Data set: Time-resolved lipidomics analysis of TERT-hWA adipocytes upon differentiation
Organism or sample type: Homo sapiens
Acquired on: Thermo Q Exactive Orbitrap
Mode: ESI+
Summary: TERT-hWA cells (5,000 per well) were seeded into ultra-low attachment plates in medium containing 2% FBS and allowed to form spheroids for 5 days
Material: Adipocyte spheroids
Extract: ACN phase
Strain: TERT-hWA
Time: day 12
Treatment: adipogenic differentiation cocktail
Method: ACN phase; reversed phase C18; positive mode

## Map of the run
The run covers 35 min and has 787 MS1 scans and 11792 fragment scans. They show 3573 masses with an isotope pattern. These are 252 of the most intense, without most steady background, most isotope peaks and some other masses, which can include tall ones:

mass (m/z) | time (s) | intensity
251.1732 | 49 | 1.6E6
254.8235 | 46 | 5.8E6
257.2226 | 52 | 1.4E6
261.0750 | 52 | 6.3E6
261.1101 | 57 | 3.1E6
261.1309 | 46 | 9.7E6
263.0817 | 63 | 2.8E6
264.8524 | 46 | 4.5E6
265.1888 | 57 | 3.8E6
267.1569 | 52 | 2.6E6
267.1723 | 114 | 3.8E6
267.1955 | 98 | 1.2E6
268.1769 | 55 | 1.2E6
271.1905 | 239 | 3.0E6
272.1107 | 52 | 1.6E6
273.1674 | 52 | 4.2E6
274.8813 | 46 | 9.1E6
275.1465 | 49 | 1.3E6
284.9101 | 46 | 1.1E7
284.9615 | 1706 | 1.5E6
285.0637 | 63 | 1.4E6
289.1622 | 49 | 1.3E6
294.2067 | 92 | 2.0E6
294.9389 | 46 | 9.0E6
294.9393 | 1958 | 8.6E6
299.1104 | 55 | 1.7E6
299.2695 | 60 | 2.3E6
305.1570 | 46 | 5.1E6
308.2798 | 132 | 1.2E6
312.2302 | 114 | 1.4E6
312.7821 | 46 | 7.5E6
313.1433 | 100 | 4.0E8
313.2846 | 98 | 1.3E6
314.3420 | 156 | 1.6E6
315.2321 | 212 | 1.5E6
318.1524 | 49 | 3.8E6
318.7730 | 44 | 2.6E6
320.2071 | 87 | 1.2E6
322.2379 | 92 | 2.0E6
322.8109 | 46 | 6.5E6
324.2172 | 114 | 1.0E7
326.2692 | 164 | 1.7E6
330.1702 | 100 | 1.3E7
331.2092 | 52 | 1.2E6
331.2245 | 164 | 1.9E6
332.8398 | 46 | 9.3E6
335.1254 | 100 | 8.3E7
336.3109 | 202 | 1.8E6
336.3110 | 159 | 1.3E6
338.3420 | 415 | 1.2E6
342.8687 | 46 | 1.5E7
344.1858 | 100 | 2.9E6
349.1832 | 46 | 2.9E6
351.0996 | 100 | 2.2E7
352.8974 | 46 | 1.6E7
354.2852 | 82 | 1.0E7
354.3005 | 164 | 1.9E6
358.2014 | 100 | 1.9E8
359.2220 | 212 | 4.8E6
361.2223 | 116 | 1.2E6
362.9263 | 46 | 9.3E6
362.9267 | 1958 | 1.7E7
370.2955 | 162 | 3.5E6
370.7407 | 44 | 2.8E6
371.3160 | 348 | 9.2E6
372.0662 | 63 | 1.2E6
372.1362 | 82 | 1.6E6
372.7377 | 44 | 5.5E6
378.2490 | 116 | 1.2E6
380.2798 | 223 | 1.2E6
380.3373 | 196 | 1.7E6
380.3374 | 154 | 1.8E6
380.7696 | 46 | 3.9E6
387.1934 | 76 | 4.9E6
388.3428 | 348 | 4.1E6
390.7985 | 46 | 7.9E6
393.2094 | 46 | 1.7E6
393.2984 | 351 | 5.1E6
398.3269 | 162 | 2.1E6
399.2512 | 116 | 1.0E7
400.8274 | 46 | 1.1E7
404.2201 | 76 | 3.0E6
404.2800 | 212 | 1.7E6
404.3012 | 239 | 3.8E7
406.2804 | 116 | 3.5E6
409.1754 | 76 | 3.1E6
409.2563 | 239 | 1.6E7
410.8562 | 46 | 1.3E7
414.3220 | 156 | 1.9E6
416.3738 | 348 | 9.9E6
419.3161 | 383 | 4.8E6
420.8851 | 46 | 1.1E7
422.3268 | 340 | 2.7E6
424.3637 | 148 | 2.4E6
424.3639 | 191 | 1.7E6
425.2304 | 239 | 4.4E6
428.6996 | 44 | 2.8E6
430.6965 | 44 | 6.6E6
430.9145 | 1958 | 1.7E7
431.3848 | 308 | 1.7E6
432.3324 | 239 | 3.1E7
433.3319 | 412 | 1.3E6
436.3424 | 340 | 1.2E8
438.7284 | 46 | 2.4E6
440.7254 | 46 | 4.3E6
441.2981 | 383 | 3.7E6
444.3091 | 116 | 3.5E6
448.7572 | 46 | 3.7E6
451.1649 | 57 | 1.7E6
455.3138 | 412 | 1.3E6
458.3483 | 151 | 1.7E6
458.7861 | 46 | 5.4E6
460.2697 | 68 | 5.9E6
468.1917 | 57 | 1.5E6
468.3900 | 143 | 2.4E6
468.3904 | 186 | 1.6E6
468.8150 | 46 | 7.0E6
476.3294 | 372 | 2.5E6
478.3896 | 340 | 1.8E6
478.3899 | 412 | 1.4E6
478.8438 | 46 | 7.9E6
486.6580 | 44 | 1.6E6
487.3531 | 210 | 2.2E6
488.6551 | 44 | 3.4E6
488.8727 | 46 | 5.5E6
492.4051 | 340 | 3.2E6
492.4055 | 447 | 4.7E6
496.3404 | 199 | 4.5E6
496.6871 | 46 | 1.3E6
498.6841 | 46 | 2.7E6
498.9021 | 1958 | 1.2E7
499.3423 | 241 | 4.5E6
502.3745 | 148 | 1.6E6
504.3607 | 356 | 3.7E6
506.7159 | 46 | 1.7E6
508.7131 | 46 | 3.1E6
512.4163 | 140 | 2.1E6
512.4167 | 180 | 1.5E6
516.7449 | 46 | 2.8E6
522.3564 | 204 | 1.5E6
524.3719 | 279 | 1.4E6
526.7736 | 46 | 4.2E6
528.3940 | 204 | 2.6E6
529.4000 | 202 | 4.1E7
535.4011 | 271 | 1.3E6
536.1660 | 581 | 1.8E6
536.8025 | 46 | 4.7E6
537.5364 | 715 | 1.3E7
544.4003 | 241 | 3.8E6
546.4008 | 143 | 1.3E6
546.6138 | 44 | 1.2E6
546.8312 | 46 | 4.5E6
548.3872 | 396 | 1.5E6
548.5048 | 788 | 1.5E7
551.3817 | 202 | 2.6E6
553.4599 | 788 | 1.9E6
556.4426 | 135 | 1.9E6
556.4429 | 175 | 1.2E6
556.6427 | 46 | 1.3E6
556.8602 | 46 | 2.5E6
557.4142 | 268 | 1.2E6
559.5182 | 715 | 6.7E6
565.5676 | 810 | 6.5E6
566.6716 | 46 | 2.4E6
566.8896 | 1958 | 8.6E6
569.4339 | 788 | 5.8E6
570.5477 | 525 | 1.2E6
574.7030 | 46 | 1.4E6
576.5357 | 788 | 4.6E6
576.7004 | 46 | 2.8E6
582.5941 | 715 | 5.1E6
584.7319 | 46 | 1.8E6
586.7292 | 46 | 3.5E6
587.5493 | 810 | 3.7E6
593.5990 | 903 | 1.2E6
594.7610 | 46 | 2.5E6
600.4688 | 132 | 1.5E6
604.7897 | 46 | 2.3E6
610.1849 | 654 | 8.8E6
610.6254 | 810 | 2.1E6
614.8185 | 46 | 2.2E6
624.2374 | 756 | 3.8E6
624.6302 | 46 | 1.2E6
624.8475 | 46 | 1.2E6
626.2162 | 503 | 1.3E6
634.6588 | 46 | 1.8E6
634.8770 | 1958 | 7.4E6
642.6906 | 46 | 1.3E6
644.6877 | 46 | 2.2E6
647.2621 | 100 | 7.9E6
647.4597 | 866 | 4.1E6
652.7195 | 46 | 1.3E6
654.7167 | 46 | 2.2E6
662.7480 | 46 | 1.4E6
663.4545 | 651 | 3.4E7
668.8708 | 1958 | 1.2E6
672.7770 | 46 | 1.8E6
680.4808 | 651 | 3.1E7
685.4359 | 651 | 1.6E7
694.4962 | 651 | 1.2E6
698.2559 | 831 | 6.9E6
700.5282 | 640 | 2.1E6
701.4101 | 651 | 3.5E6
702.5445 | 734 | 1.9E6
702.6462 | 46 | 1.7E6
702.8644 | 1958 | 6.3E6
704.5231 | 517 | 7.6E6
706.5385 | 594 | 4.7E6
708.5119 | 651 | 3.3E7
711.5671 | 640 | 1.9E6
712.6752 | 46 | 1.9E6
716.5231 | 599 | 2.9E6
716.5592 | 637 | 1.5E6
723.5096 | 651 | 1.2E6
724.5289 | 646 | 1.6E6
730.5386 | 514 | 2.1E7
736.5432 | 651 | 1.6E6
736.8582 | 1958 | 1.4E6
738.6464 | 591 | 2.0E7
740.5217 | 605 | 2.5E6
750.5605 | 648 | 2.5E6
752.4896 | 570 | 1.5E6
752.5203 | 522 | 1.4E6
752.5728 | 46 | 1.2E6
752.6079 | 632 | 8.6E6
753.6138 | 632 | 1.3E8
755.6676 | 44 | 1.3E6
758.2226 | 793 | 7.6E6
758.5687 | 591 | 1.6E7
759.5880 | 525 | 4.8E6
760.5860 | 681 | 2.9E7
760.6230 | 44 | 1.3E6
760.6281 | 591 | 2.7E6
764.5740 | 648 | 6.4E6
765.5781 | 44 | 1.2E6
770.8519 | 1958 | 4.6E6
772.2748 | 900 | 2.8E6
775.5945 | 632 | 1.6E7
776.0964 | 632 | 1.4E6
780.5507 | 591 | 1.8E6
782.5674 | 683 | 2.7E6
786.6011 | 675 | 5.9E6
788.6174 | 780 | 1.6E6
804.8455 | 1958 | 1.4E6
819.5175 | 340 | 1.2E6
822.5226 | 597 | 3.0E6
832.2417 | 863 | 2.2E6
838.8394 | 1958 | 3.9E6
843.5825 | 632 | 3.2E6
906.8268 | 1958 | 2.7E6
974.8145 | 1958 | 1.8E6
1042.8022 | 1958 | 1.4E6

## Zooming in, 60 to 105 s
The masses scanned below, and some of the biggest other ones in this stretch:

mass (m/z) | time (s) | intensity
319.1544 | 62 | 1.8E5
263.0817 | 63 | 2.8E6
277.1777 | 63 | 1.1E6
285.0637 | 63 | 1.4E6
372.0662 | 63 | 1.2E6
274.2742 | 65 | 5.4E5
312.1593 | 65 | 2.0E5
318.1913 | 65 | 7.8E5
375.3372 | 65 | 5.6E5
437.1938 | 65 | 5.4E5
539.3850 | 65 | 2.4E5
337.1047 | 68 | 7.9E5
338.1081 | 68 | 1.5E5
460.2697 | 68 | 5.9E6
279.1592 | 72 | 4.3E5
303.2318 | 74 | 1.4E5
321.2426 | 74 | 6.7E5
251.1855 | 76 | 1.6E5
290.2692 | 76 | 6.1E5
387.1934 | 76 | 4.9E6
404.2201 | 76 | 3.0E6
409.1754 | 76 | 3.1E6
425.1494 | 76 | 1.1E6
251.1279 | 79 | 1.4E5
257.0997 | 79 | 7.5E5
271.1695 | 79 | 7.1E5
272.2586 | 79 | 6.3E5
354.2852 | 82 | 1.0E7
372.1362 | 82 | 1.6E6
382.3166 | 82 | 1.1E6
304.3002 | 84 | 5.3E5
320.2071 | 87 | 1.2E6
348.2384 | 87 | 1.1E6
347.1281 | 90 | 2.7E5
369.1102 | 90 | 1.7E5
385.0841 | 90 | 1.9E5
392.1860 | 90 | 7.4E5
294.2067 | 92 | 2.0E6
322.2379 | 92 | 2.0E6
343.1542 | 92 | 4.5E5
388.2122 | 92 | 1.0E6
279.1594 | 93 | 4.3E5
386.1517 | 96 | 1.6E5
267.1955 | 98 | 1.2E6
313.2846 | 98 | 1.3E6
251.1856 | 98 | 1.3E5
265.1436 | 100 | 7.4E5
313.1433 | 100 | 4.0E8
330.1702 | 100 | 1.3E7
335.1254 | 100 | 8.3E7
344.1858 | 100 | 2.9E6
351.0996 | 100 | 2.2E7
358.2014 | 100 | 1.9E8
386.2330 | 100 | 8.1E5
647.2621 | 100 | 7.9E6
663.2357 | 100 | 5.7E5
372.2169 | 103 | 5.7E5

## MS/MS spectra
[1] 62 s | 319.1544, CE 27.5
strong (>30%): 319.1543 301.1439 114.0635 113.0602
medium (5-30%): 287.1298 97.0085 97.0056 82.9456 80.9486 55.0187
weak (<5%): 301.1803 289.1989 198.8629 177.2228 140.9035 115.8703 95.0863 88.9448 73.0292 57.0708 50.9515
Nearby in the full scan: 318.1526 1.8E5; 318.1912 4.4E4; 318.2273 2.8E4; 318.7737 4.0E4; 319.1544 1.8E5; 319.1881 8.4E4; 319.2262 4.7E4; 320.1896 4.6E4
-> Ion formula probably C18H23O5+. The spectrum may be mixed.
Assigned peaks: 55.0187: C3H3O+ | 73.0292: C3H5O2+ | 113.0602: C6H9O2+ | 301.1439: C18H21O4+ loss of H2O | 319.1543: C18H23O5+ (precursor)
Structure candidates for C18H22O5 [M+H]+, most likely first: Zearalenone, CC1CCCC(=O)CCCC=Cc2cc(O)cc(O)c2C(=O)O1 (13%) | none of these (87%)

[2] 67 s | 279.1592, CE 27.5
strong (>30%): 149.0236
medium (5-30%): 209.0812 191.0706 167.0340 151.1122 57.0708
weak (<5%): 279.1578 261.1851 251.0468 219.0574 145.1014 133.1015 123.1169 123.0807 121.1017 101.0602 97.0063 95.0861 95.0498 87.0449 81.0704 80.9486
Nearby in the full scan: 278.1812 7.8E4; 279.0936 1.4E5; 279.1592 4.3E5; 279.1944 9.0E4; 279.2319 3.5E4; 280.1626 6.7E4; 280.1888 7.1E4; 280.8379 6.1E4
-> C16H23O4+; most likely C16H22O4 as [M+H]+. No structure assigned. Likely class: Benzene and substituted derivatives.
Assigned peaks: 57.0708: C4H9+ | 149.0236: C8H5O3+ | 151.1122: C10H15O+ | 167.0340: C8H7O4+ | 191.0706: C11H11O3+ loss of C5H12O | 209.0812: C11H13O4+ loss of C5H10 | 279.1578: C16H23O4+ (precursor)
Structure candidates for C16H22O4 [M+H]+, most likely first: 2-O-pentan-2-yl 1-O-propyl benzene-1,2-dicarboxylate, CCCOC(=O)c1ccccc1C(=O)OC(C)CCC (6%) | Dibutyl phthalate, CCCCOC(=O)c1ccccc1C(=O)OCCCC (4%) | Diisobutyl phthalate, CC(C)COC(=O)c1ccccc1C(=O)OCC(C)C (3%) | none of these (87%)

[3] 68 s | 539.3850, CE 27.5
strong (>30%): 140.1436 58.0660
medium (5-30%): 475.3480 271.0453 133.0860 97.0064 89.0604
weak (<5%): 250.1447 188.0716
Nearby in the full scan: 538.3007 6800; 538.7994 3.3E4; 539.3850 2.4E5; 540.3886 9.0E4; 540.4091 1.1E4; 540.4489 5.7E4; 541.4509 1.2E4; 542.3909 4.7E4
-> By mass alone: 140.1436 C9H18N+, 133.0860 C6H13O3+, 89.0604 C4H9O2+.

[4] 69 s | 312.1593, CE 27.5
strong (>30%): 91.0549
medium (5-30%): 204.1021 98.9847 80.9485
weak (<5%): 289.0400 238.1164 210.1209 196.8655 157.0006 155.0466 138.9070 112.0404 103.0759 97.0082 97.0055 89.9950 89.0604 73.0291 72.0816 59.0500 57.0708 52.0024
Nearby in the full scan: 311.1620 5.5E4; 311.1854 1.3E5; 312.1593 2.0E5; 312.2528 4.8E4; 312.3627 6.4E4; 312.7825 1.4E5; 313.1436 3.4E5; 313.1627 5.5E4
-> By mass alone: 91.0549 C7H7+. Tentative formulas, best first: C19H22NO3+, score 0.29. The spectrum may be mixed.

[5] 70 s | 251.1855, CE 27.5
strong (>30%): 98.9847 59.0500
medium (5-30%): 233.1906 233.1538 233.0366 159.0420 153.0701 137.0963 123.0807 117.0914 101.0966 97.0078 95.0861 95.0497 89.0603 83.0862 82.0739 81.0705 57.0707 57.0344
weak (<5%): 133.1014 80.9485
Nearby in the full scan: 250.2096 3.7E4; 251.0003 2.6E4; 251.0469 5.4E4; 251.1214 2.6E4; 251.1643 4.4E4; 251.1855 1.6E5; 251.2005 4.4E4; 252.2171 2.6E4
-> C12H27O5+; most likely C12H26O5 as [M+H]+. No structure assigned. Likely class: Organooxygen compounds.
Assigned peaks: 57.0344: C3H5O+ | 57.0707: C4H9+ | 59.0500: C3H7O+ | 81.0705: C6H9+ | 83.0862: C6H11+ | 89.0603: C4H9O2+ | 95.0497: C6H7O+ | 95.0861: C7H11+ | 101.0966: C6H13O+ | 117.0914: C6H13O2+ | 123.0807: C8H11O+ | 133.1014: C10H13+ | 137.0963: C9H13O+
Structure candidates for C12H26O5 [M+H]+, most likely first: Tetrapropylene glycol, CC(O)COC(C)COC(C)COC(C)CO (31%) | 1-[2-[2-(2-hydroxypropoxy)propoxy]propoxy]propan-2-ol, CC(O)COCC(C)OCC(C)OCC(C)O (6%) | 3-[3-[3-(3-hydroxypropoxy)propoxy]propoxy]propan-1-ol, OCCCOCCCOCCCOCCCO (5%) | CC(O)COC(C)COCC(C)OCC(C)O (3%) | none of these (55%)

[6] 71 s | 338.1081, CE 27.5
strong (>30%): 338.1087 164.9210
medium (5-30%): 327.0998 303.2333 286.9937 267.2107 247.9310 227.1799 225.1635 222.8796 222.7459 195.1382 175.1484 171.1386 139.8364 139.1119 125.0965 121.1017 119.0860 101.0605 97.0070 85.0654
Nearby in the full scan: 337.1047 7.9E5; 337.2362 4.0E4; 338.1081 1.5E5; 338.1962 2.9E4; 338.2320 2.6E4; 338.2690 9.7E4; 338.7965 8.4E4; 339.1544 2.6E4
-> By mass alone: 125.0965 C8H13O+, 121.1017 C9H13+, 119.0860 C9H11+, 85.0654 C5H9O+. The spectrum may be mixed.

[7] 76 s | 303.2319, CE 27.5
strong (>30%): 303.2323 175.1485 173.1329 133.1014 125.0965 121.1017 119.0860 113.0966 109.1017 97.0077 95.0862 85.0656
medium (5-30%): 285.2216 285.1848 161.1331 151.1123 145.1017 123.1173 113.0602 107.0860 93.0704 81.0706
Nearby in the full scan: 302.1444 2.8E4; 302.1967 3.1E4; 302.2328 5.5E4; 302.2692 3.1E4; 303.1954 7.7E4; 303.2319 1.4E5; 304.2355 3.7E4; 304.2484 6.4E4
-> Composition C20H31O2+; not identified further.
Assigned peaks: 81.0706: C6H9+ | 85.0656: C5H9O+ | 93.0704: C7H9+ | 95.0862: C7H11+ | 107.0860: C8H11+ | 109.1017: C8H13+ | 113.0602: C6H9O2+ | 113.0966: C7H13O+ | 119.0860: C9H11+ | 121.1017: C9H13+ | 123.1173: C9H15+ | 125.0965: C8H13O+ | 133.1014: C10H13+ | 145.1017: C11H13+ | 151.1123: C10H15O+ | 161.1331: C12H17+ | 173.1329: C13H17+ | 175.1485: C13H19+ | 285.2216: C20H29O+ loss of H2O | 303.2323: C20H31O2+ (precursor)

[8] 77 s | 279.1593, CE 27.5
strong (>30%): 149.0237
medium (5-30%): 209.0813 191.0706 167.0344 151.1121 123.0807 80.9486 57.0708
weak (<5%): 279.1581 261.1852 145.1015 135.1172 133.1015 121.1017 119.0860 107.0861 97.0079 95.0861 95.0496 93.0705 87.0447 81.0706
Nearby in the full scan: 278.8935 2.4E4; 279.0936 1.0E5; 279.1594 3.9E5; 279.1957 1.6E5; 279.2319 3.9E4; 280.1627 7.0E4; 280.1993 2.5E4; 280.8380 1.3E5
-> C16H23O4+; most likely C16H22O4 as [M+H]+. No structure assigned. Likely class: Benzene and substituted derivatives.
Assigned peaks: 57.0708: C4H9+ | 123.0807: C8H11O+ | 149.0237: C8H5O3+ | 151.1121: C10H15O+ | 167.0344: C8H7O4+ | 191.0706: C11H11O3+ loss of C5H12O | 209.0813: C11H13O4+ loss of C5H10 | 279.1581: C16H23O4+ (precursor)
Structure candidates for C16H22O4 [M+H]+, most likely first: 2-O-pentan-2-yl 1-O-propyl benzene-1,2-dicarboxylate, CCCOC(=O)c1ccccc1C(=O)OC(C)CCC (5%) | Dibutyl phthalate, CCCCOC(=O)c1ccccc1C(=O)OCCCC (4%) | Diisobutyl phthalate, CC(C)COC(=O)c1ccccc1C(=O)OCC(C)C (3%) | none of these (88%)

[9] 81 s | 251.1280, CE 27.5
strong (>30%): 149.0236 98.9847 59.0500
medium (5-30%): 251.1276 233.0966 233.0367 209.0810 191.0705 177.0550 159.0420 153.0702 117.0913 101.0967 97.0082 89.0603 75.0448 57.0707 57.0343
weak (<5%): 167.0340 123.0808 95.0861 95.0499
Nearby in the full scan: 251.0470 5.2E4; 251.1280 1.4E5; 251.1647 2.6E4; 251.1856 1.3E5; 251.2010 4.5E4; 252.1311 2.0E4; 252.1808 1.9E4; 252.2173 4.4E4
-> C14H19O4+; most likely C14H18O4 as [M+H]+. No structure assigned. Likely class: Benzene and substituted derivatives.
Assigned peaks: 57.0343: C3H5O+ | 57.0707: C4H9+ | 59.0500: C3H7O+ | 75.0448: C3H7O2+ | 95.0499: C6H7O+ | 95.0861: C7H11+ | 101.0967: C6H13O+ | 117.0913: C6H13O2+ | 123.0808: C8H11O+ | 149.0236: C8H5O3+ | 153.0702: C12H9+ | 167.0340: C8H7O4+ loss of C6H12 | 177.0550: C10H9O3+ loss of C4H10O | 191.0705: C11H11O3+ loss of C3H8O | 209.0810: C11H13O4+ loss of C3H6 | 251.1276: C14H19O4+ (precursor)
Structure candidates for C14H18O4 [M+H]+, most likely first: 2-O-butyl 1-O-ethyl benzene-1,2-dicarboxylate, CCCCOC(=O)c1ccccc1C(=O)OCC (10%) | none of these (90%)

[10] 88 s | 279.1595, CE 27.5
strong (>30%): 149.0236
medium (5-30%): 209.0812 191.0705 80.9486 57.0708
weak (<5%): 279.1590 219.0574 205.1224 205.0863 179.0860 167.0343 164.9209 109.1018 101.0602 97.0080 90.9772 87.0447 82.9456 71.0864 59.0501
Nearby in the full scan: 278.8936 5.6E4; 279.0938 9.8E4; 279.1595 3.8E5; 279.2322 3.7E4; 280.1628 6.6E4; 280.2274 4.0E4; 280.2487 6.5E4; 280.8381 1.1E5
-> C16H23O4+; most likely C16H22O4 as [M+H]+. No structure assigned. Likely class: Benzene and substituted derivatives.
Assigned peaks: 57.0708: C4H9+ | 149.0236: C8H5O3+ | 191.0705: C11H11O3+ loss of C5H12O | 209.0812: C11H13O4+ loss of C5H10 | 279.1590: C16H23O4+ (precursor)
Structure candidates for C16H22O4 [M+H]+, most likely first: 2-O-pentan-2-yl 1-O-propyl benzene-1,2-dicarboxylate, CCCOC(=O)c1ccccc1C(=O)OC(C)CCC (6%) | Dibutyl phthalate, CCCCOC(=O)c1ccccc1C(=O)OCCCC (4%) | Diisobutyl phthalate, CC(C)COC(=O)c1ccccc1C(=O)OCC(C)C (3%) | none of these (87%)

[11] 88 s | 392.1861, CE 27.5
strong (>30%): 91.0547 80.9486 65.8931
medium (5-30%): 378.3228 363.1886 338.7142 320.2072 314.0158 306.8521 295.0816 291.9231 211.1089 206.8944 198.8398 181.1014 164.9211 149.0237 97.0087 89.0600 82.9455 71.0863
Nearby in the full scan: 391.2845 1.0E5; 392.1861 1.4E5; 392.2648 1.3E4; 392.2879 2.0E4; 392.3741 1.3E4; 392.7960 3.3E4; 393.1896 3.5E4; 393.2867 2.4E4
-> By mass alone: 91.0547 C7H7+, 89.0600 C4H9O2+.

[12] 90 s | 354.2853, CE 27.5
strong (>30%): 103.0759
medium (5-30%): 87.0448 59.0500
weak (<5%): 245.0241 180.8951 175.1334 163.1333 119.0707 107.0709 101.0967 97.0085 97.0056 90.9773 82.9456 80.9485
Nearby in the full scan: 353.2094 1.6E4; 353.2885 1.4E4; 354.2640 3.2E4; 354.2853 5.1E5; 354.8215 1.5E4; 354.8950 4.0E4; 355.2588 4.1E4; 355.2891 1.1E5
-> C17H40NO6+; most likely C17H36O6 as [M+NH4]+. No structure assigned. Likely class: Organooxygen compounds.
Assigned peaks: 59.0500: C3H7O+ | 87.0448: C4H7O2+ | 103.0759: C5H11O2+ | 119.0707: C5H11O3+
Structure candidates for C17H36O6 [M+NH4]+, most likely first: CCCCOCCOCCOCOCCOCCOCCCC (32%) | none of these (68%)

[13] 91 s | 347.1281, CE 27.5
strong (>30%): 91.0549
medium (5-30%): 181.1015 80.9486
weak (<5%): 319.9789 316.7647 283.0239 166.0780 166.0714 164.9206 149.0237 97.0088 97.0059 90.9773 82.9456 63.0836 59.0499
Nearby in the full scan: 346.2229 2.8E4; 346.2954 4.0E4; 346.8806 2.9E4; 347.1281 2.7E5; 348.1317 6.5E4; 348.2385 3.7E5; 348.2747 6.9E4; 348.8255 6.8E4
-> Tentatively Dibenzyl phthalate, O=C(OCc1ccccc1)c1ccccc1C(=O)OCc1ccccc1 (C22H18O4, [M+H]+).
Assigned peaks: 91.0549: C7H7+ | 181.1015: C14H13+
Structure candidates for C22H18O4 [M+H]+, most likely first: Dibenzyl phthalate, O=C(OCc1ccccc1)c1ccccc1C(=O)OCc1ccccc1 (56%) | none of these (44%)

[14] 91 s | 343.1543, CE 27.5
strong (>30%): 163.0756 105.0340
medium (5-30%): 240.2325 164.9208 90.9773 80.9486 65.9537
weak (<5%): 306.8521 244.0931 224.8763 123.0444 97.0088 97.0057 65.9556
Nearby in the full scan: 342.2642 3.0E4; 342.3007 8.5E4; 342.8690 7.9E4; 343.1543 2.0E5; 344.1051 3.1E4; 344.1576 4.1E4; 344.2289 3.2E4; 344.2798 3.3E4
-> Composition C20H23O5+; not identified further. Another ion of the same compound would help confirm this.
Assigned peaks: 105.0340: C7H5O+ | 163.0756: C10H11O2+

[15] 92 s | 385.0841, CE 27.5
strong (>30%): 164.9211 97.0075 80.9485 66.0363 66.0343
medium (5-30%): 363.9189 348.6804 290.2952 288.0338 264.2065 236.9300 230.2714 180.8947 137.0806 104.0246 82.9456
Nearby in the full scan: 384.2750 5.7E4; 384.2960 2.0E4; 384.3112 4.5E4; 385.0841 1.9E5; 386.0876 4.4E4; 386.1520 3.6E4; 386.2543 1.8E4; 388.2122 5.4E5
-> Elutes with scan 13, and the two masses fit one molecule, C22H18O4, as [M+H]+ there and [M+K]+ here. So this ion is probably C22H18KO4+.

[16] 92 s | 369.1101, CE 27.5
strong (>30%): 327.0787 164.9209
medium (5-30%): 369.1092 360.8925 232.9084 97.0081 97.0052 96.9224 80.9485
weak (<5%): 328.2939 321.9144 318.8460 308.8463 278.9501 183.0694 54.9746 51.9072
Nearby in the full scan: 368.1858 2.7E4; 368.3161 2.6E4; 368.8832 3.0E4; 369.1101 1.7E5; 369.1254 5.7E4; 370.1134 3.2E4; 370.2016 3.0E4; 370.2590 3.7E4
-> Comes out with scan 13, and together they fit one molecule, C22H18O4, as [M+H]+ there and [M+Na]+ here. So this ion is probably C22H18NaO4+.

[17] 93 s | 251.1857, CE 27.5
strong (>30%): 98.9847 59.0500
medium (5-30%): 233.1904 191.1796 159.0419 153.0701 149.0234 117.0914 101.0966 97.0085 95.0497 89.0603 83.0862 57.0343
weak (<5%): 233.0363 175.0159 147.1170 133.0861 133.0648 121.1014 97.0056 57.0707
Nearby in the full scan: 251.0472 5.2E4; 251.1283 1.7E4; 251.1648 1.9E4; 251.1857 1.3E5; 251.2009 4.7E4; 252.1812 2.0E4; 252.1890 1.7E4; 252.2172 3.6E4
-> C12H27O5+; most likely C12H26O5 as [M+H]+. No structure assigned. Likely class: Organooxygen compounds.
Assigned peaks: 57.0343: C3H5O+ | 57.0707: C4H9+ | 59.0500: C3H7O+ | 83.0862: C6H11+ | 89.0603: C4H9O2+ | 95.0497: C6H7O+ | 101.0966: C6H13O+ | 117.0914: C6H13O2+ | 121.1014: C9H13+ | 133.0861: C6H13O3+ | 147.1170: C11H15+
Structure candidates for C12H26O5 [M+H]+, most likely first: Tetrapropylene glycol, CC(O)COC(C)COC(C)COC(C)CO (31%) | 1-[2-[2-(2-hydroxypropoxy)propoxy]propoxy]propan-2-ol, CC(O)COCC(C)OCC(C)OCC(C)O (6%) | 3-[3-[3-(3-hydroxypropoxy)propoxy]propoxy]propan-1-ol, OCCCOCCCOCCCOCCCO (5%) | CC(O)COC(C)COCC(C)OCC(C)O (3%) | none of these (55%)

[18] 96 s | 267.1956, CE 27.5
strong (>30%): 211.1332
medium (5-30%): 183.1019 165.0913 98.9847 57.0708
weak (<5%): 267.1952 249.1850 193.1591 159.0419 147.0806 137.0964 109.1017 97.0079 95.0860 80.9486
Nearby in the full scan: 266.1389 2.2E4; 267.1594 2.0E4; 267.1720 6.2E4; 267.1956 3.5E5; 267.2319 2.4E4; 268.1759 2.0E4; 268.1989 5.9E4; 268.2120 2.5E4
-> Composition C16H27O3+; not identified further.
Assigned peaks: 57.0708: C4H9+ | 165.0913: C10H13O2+ | 183.1019: C10H15O3+ loss of C6H12 | 211.1332: C12H19O3+ loss of C4H8 | 267.1952: C16H27O3+ (precursor)

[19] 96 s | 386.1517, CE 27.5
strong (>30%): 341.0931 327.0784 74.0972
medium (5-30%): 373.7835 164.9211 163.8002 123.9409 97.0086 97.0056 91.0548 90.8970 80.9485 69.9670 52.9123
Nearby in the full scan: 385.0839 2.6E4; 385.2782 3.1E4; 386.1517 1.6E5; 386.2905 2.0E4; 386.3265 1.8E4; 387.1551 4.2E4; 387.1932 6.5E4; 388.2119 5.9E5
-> Composition C21H25NO4P+; not identified further. Another ion of the same compound would help confirm this.
Assigned peaks: 91.0548: C7H7+ | 97.0056: CH6O3P+ | 327.0784: C18H16O4P+ loss of C3H9N

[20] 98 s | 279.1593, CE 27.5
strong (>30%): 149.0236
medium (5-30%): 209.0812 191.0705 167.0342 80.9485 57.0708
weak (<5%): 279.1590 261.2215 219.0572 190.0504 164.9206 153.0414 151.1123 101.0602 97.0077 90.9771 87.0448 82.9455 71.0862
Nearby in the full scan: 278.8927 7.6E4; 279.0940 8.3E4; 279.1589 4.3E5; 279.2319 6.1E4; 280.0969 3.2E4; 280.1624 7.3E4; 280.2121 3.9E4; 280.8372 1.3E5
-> C16H23O4+; most likely C16H22O4 as [M+H]+. No structure assigned. Likely class: Benzene and substituted derivatives.
Assigned peaks: 57.0708: C4H9+ | 149.0236: C8H5O3+ | 167.0342: C8H7O4+ | 191.0705: C11H11O3+ loss of C5H12O | 209.0812: C11H13O4+ loss of C5H10 | 279.1590: C16H23O4+ (precursor)
Structure candidates for C16H22O4 [M+H]+, most likely first: 2-O-pentan-2-yl 1-O-propyl benzene-1,2-dicarboxylate, CCCOC(=O)c1ccccc1C(=O)OC(C)CCC (6%) | Dibutyl phthalate, CCCCOC(=O)c1ccccc1C(=O)OCCCC (4%) | Diisobutyl phthalate, CC(C)COC(=O)c1ccccc1C(=O)OCC(C)C (3%) | none of these (87%)

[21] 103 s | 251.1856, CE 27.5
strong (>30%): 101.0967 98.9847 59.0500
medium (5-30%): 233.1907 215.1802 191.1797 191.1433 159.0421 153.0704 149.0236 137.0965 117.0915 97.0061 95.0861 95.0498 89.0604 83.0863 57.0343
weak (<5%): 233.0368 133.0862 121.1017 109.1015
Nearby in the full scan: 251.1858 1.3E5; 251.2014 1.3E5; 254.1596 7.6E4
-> C12H27O5+; most likely C12H26O5 as [M+H]+. No structure assigned. Likely class: Organooxygen compounds.
Assigned peaks: 57.0343: C3H5O+ | 59.0500: C3H7O+ | 83.0863: C6H11+ | 89.0604: C4H9O2+ | 95.0498: C6H7O+ | 95.0861: C7H11+ | 101.0967: C6H13O+ | 117.0915: C6H13O2+ | 133.0862: C6H13O3+ | 137.0965: C9H13O+
Structure candidates for C12H26O5 [M+H]+, most likely first: Tetrapropylene glycol, CC(O)COC(C)COC(C)COC(C)CO (31%) | 1-[2-[2-(2-hydroxypropoxy)propoxy]propoxy]propan-2-ol, CC(O)COCC(C)OCC(C)OCC(C)O (6%) | 3-[3-[3-(3-hydroxypropoxy)propoxy]propoxy]propan-1-ol, OCCCOCCCOCCCOCCCO (5%) | CC(O)COC(C)COCC(C)OCC(C)O (3%) | none of these (55%)

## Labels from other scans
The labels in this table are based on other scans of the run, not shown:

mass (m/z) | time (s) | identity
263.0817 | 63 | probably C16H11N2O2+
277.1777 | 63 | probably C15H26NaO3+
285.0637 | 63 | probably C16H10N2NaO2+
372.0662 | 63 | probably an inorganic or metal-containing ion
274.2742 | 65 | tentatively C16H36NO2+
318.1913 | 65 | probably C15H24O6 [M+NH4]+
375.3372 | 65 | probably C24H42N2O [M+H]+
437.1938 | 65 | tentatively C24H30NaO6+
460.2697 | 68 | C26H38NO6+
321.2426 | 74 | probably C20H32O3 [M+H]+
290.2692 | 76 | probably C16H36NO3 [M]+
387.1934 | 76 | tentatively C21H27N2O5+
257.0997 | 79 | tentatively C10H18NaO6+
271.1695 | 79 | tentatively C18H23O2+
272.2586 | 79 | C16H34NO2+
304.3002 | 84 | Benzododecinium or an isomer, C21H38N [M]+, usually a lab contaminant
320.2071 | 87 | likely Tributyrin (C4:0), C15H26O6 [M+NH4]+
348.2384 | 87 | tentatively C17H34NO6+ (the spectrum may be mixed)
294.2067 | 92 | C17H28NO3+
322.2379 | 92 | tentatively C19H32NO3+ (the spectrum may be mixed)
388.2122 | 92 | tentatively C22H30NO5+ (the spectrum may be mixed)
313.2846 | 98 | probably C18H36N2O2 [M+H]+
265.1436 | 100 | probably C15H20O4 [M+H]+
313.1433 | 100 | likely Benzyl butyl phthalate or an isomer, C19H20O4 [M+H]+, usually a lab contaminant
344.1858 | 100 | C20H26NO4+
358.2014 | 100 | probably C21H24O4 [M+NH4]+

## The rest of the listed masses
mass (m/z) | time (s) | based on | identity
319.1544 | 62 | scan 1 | tentatively C18H23O5+ (the spectrum may be mixed)
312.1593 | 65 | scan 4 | unlabelled
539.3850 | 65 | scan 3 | unlabelled
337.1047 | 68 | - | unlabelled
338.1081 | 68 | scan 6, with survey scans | probably an isotope peak of 337.1047
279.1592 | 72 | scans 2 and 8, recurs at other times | probably C16H22O4 [M+H]+ (perhaps background, or a peak's tail)
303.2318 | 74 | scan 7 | C20H31O2+
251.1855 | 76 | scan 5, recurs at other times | probably C12H26O5 [M+H]+ (perhaps background, or a peak's tail)
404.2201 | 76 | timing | probably [M+NH4]+ of the molecule that gives 387.1934 (tentatively C21H26N2O5)
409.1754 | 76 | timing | probably [M+Na]+ of the molecule that gives 387.1934 (tentatively C21H26N2O5)
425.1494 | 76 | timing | probably [M+K]+ of the molecule that gives 387.1934 (tentatively C21H26N2O5)
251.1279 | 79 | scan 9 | probably C14H18O4 [M+H]+
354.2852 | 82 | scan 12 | probably C17H36O6 [M+NH4]+
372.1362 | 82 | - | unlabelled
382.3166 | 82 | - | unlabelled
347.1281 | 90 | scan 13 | tentatively Dibenzyl phthalate, C22H18O4 [M+H]+, usually a lab contaminant
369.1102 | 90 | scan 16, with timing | probably [M+Na]+ of the molecule that gives 347.1281 (tentatively Dibenzyl phthalate), usually a lab contaminant
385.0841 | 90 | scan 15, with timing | probably [M+K]+ of the molecule that gives 347.1281 (tentatively Dibenzyl phthalate), usually a lab contaminant
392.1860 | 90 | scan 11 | unlabelled
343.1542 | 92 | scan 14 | probably C20H23O5+
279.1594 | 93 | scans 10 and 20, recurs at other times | probably C16H22O4 [M+H]+ (perhaps background, or a peak's tail)
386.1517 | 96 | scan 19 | probably C21H25NO4P+
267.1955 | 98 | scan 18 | C16H27O3+
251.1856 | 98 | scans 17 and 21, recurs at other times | probably C12H26O5 [M+H]+ (perhaps background, or a peak's tail)
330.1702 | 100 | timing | probably [M+NH4]+ of the molecule that gives 313.1433 (likely Benzyl butyl phthalate or an isomer), usually a lab contaminant
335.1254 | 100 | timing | probably [M+Na]+ of the molecule that gives 313.1433 (likely Benzyl butyl phthalate or an isomer), usually a lab contaminant
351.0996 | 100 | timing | probably [M+K]+ of the molecule that gives 313.1433 (likely Benzyl butyl phthalate or an isomer), usually a lab contaminant
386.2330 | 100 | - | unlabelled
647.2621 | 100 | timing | probably [2M+Na]+ of the molecule that gives 313.1433 (likely Benzyl butyl phthalate or an isomer), usually a lab contaminant
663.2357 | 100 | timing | probably [2M+K]+ of the molecule that gives 313.1433 (likely Benzyl butyl phthalate or an isomer), usually a lab contaminant
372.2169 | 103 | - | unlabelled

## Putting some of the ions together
- At 76 s, 4 masses probably come from one molecule, C21H26N2O5: 387.1934 [M+H]+, 409.1754 [M+Na]+, 404.2201 [M+NH4]+ and 425.1494 [M+K]+.
- At 90 s, 3 masses probably come from one molecule, tentatively Dibenzyl phthalate (C22H18O4), usually a lab contaminant: 347.1281 [M+H]+, 369.1102 [M+Na]+ and 385.0841 [M+K]+.
- At 100 s, 6 masses probably come from one molecule, likely Benzyl butyl phthalate or an isomer (C19H20O4), usually a lab contaminant: 313.1433 [M+H]+, 335.1254 [M+Na]+, 330.1702 [M+NH4]+, 351.0996 [M+K]+, 647.2621 [2M+Na]+ and 663.2357 [2M+K]+.